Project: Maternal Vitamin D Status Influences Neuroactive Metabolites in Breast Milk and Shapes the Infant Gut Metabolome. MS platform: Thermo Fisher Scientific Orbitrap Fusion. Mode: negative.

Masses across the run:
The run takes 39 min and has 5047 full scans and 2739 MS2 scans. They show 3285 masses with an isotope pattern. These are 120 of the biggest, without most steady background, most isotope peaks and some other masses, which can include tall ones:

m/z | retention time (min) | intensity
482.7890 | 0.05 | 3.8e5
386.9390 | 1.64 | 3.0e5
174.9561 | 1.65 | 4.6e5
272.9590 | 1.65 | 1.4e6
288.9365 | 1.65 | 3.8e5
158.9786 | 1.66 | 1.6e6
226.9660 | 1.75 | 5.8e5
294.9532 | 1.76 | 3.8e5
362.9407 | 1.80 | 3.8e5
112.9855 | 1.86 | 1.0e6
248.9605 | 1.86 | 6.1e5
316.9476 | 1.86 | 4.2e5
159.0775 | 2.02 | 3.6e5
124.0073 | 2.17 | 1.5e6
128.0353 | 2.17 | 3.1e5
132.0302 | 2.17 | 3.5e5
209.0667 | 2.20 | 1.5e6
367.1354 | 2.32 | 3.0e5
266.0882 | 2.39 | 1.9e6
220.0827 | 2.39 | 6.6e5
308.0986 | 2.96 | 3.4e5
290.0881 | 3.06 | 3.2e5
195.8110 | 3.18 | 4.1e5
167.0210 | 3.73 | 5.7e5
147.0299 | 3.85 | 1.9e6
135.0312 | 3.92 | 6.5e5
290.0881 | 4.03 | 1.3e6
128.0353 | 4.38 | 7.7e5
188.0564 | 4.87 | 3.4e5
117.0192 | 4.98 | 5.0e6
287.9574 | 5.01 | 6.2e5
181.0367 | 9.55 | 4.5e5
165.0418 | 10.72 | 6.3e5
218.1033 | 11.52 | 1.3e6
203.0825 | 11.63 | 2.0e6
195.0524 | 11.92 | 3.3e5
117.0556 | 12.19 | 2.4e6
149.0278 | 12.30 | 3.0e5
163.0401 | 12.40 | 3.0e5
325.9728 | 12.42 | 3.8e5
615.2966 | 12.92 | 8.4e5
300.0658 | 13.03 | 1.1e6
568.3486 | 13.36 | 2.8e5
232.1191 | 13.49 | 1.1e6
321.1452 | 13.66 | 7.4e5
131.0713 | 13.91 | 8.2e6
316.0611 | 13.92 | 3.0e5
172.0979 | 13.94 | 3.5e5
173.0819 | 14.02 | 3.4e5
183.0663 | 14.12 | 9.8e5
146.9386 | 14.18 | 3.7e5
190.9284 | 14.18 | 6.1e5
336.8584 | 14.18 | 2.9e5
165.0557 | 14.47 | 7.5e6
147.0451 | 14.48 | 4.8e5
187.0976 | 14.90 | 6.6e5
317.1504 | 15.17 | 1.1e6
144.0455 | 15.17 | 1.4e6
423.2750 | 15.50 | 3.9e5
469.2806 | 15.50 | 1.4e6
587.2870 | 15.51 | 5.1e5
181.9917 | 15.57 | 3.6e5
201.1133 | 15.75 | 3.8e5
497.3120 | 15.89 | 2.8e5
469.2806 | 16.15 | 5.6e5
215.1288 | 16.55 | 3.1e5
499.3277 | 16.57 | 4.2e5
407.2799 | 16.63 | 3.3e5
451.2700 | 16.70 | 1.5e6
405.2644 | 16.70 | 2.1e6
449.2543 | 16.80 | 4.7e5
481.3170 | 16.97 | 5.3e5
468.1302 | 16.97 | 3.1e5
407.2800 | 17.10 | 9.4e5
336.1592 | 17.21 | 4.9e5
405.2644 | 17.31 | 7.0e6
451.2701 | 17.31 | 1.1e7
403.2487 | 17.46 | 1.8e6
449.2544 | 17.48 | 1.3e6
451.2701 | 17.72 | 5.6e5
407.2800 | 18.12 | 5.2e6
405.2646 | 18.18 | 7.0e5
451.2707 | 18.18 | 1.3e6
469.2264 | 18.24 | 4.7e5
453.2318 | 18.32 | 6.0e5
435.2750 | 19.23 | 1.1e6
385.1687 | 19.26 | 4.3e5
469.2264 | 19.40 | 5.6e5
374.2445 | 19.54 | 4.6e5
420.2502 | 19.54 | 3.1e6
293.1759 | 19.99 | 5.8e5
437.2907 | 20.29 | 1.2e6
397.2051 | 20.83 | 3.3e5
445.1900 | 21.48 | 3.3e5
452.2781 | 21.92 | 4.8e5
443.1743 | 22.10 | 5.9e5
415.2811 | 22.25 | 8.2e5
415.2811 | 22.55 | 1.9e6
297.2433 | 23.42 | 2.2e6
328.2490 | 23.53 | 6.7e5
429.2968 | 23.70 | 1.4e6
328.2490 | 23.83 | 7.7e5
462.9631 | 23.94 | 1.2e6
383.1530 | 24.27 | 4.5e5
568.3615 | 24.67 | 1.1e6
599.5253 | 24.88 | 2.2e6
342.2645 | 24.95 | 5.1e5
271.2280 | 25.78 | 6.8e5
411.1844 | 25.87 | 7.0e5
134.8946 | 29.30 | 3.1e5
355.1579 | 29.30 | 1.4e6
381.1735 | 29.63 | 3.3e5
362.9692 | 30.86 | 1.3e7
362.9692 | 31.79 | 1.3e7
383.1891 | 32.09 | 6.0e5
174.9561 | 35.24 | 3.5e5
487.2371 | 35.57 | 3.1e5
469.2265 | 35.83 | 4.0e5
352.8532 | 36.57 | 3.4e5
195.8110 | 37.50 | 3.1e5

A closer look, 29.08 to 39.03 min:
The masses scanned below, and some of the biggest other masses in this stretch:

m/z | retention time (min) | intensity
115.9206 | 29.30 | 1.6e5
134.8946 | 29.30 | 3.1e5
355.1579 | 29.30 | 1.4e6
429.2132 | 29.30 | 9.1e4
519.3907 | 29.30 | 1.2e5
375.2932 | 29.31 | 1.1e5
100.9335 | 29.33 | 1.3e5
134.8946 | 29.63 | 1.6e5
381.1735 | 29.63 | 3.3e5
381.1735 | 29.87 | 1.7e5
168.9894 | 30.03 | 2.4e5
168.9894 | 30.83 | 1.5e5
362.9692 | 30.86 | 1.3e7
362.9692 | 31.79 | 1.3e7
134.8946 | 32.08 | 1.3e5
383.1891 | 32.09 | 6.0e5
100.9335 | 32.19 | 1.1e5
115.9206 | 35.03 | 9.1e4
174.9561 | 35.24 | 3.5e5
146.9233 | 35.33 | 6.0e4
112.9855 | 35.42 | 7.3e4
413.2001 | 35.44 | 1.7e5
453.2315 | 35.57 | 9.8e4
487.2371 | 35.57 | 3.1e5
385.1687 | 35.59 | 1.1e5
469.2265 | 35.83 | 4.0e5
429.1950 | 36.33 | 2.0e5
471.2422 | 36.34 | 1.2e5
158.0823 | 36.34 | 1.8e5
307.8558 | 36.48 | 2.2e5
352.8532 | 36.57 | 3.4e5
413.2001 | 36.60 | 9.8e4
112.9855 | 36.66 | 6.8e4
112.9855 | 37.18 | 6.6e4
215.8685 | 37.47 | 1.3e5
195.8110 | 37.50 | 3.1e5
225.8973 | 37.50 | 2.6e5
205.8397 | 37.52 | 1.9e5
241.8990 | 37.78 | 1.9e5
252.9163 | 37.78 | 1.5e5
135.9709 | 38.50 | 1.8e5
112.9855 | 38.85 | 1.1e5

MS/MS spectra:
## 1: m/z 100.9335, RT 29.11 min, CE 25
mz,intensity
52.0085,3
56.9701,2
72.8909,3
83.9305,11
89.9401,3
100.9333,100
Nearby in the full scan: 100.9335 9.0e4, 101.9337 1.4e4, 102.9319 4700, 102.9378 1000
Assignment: Reads as inorganic or metal-containing ion.

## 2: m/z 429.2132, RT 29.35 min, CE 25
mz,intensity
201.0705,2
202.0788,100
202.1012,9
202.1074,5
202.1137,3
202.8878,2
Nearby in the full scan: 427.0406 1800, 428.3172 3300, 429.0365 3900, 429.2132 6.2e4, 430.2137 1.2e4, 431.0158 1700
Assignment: Tentative formulas, best first: C23H30FN4OS-, score 0.24.

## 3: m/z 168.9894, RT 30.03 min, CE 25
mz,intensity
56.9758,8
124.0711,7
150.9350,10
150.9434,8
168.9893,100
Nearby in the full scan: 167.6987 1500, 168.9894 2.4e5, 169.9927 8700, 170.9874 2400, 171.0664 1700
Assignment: Reads as inorganic or metal-containing ion.

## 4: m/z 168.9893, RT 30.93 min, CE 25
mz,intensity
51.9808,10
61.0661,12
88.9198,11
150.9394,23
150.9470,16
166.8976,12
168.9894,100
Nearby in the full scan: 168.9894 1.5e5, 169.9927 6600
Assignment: Reads as inorganic or metal-containing ion.

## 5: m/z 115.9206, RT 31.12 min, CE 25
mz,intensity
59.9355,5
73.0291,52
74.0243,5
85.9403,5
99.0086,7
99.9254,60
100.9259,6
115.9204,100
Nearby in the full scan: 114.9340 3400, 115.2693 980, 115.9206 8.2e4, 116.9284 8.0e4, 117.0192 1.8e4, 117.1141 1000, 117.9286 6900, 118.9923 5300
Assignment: No confident match or formula.

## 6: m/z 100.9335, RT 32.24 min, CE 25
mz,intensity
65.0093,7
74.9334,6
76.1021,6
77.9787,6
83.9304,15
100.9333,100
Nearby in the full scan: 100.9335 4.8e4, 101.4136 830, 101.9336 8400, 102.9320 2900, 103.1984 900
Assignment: Reads as inorganic or metal-containing ion.

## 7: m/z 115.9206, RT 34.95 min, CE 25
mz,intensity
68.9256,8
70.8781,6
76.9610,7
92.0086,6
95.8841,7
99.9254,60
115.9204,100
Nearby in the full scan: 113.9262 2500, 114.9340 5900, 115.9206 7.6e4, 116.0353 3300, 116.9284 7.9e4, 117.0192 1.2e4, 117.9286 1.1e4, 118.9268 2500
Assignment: Reads as inorganic or metal-containing ion.

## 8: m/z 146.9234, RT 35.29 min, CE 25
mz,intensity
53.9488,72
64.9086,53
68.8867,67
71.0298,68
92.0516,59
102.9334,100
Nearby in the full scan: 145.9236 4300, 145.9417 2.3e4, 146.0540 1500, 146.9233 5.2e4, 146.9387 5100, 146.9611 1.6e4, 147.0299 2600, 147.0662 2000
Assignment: Reads as inorganic or metal-containing ion.

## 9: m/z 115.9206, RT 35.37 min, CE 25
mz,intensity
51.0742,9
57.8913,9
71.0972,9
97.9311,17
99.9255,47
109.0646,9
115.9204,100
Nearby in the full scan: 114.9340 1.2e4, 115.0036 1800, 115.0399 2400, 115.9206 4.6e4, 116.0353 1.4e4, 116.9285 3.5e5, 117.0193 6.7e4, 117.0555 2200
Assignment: Reads as inorganic or metal-containing ion.

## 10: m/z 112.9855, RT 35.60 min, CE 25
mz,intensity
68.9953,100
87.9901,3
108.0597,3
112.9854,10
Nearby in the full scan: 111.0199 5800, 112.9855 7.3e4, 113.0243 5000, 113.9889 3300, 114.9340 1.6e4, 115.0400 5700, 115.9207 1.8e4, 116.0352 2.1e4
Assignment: Likely formula C2HF3O2 ([M-H]-, ion C2F3O2-). Class: Carboxylic acids and derivatives.
Peak assignments:
- 68.9953 = CF3- (loss of CO2)
- 112.9854 = C2F3O2- precursor
Candidates for C2HF3O2 [M-H]-, with the chance of each:
- Trifluoroacetic acid, O=C(O)C(F)(F)F (0.49)
- 2,2-difluoro-2-hydroxyacetyl fluoride, O=C(F)C(O)(F)F (0.10)
- difluoromethyl carbonofluoridate, O=C(F)OC(F)F (0.05)
- something else (0.36)

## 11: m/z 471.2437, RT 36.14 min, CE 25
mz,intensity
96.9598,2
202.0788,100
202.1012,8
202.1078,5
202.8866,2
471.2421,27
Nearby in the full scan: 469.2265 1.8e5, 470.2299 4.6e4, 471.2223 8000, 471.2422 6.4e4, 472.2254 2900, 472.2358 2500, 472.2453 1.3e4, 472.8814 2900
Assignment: Best ion formula, uncertain: C24H39O7S-.
Candidates for C24H40O7S [M-H]-, with the chance of each:
- Chenodeoxycholic acid sulfate, CC(CCC(=O)O)C1CCC2C3C(OS(=O)(=O)O)CC4CC(O)CCC4(C)C3CCC12C (0.08)
- deoxycholic acid 12-sulfate, CC(CCC(=O)O)C1CCC2C3CCC4CC(O)CCC4(C)C3CC(OS(=O)(=O)O)C12C (0.07)
- deoxycholic acid sulfate, CC(CCC(=O)OS(=O)(=O)O)C1CCC2C3C(O)CC4CCCCC4(C)C3CC(O)C12C (0.05)
- CC(CCC(=O)O)C1CCC2C3CCC4CC(OS(=O)(=O)O)CCC4(C)C3CC(O)C12C (0.03)
- something else (0.77)

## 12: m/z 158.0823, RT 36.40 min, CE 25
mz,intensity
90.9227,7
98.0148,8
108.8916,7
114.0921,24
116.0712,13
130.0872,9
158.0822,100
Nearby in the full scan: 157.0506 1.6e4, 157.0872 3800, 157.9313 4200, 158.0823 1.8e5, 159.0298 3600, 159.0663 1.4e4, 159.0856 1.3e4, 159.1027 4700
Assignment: Likely formula C7H13NO3 ([M-H]-, ion C7H12NO3-).
Peak assignments:
- 114.0921 = C6H12NO- (loss of CO2)
- 116.0712 = C5H10NO2- (loss of C2H2O)
- 130.0872 = C6H12NO2- (loss of CO)
- 158.0822 = C7H12NO3- precursor
Candidates for C7H13NO3 [M-H]-, with the chance of each:
- 2-formamido-4-methylpentanoic acid, CC(C)CC(NC=O)C(=O)O (0.09)
- 2-formamido-3-methylpentanoic acid, CCC(C)C(NC=O)C(=O)O (0.09)
- 3-amino-5-methyl-2-oxohexanoic acid, CC(C)CC(N)C(=O)C(=O)O (0.09)
- 2-[formyl(methyl)amino]pentanoic acid, CCCC(C(=O)O)N(C)C=O (0.05)
- something else (0.68)

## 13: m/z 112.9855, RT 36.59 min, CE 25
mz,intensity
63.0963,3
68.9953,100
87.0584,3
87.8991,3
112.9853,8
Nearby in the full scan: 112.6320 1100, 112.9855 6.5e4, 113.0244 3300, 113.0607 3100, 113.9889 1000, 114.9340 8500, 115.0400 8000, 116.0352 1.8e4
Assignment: Likely formula C2HF3O2 ([M-H]-, ion C2F3O2-). Class: Carboxylic acids and derivatives.
Peak assignments:
- 68.9953 = CF3- (loss of CO2)
- 112.9853 = C2F3O2- precursor
Candidates for C2HF3O2 [M-H]-, with the chance of each:
- Trifluoroacetic acid, O=C(O)C(F)(F)F (0.50)
- 2,2-difluoro-2-hydroxyacetyl fluoride, O=C(F)C(O)(F)F (0.10)
- difluoromethyl carbonofluoridate, O=C(F)OC(F)F (0.04)
- something else (0.36)

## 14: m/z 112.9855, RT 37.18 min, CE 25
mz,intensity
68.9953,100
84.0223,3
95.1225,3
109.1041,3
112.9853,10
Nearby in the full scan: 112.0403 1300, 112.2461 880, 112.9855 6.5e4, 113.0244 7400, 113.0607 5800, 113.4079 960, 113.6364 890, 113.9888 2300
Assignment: Likely formula C2HF3O2 ([M-H]-, ion C2F3O2-).
Peak assignments:
- 68.9953 = CF3- (loss of CO2)
- 112.9853 = C2F3O2- precursor
Candidates for C2HF3O2 [M-H]-, with the chance of each:
- Trifluoroacetic acid, O=C(O)C(F)(F)F (0.49)
- 2,2-difluoro-2-hydroxyacetyl fluoride, O=C(F)C(O)(F)F (0.10)
- difluoromethyl carbonofluoridate, O=C(F)OC(F)F (0.04)
- something else (0.37)

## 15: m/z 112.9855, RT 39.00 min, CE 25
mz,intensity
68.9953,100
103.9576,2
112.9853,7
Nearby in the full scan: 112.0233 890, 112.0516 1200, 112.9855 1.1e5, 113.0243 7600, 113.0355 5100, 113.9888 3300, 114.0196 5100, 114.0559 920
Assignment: Likely formula C2HF3O2 ([M-H]-, ion C2F3O2-).
Peak assignments:
- 68.9953 = CF3- (loss of CO2)
- 112.9853 = C2F3O2- precursor
Candidates for C2HF3O2 [M-H]-, with the chance of each:
- Trifluoroacetic acid, O=C(O)C(F)(F)F (0.49)
- 2,2-difluoro-2-hydroxyacetyl fluoride, O=C(F)C(O)(F)F (0.10)
- difluoromethyl carbonofluoridate, O=C(F)OC(F)F (0.04)
- something else (0.37)

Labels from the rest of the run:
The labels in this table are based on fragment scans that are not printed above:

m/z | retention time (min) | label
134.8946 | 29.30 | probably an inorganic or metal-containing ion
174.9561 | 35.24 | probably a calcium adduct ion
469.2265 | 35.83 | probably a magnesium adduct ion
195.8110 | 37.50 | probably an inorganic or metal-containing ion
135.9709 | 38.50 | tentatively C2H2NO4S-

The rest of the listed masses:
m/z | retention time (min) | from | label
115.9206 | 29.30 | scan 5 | unassigned
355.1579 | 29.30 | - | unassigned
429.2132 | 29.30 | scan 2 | unassigned
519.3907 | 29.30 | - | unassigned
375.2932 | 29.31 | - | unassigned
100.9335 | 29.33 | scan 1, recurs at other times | probably an inorganic or metal-containing ion (perhaps background, or a peak's tail)
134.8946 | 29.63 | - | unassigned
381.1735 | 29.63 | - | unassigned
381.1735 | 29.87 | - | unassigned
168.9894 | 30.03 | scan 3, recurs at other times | probably an inorganic or metal-containing ion (perhaps background, or a peak's tail)
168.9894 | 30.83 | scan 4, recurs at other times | probably an inorganic or metal-containing ion (perhaps background, or a peak's tail)
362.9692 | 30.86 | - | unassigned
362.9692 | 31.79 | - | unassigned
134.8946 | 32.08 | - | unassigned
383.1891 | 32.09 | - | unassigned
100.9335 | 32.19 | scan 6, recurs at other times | probably an inorganic or metal-containing ion (perhaps background, or a peak's tail)
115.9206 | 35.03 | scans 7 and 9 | probably an inorganic or metal-containing ion
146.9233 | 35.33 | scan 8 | probably an inorganic or metal-containing ion
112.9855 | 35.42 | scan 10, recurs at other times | probably C2HF3O2 [M-H]- (perhaps background, or a peak's tail)
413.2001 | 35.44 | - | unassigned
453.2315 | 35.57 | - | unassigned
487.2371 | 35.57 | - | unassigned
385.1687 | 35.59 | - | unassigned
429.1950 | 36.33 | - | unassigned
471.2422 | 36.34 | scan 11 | tentatively C24H39O7S-
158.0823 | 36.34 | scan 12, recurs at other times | probably C7H13NO3 [M-H]- (perhaps background, or a peak's tail)
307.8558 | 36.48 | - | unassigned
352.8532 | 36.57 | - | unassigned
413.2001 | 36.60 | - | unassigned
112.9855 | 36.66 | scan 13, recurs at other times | probably C2HF3O2 [M-H]- (perhaps background, or a peak's tail)
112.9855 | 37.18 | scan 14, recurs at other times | probably C2HF3O2 [M-H]- (perhaps background, or a peak's tail)
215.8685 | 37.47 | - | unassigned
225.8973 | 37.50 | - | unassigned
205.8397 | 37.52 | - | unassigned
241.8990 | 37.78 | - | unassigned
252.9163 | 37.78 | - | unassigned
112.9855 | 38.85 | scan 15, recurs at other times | probably C2HF3O2 [M-H]- (perhaps background, or a peak's tail)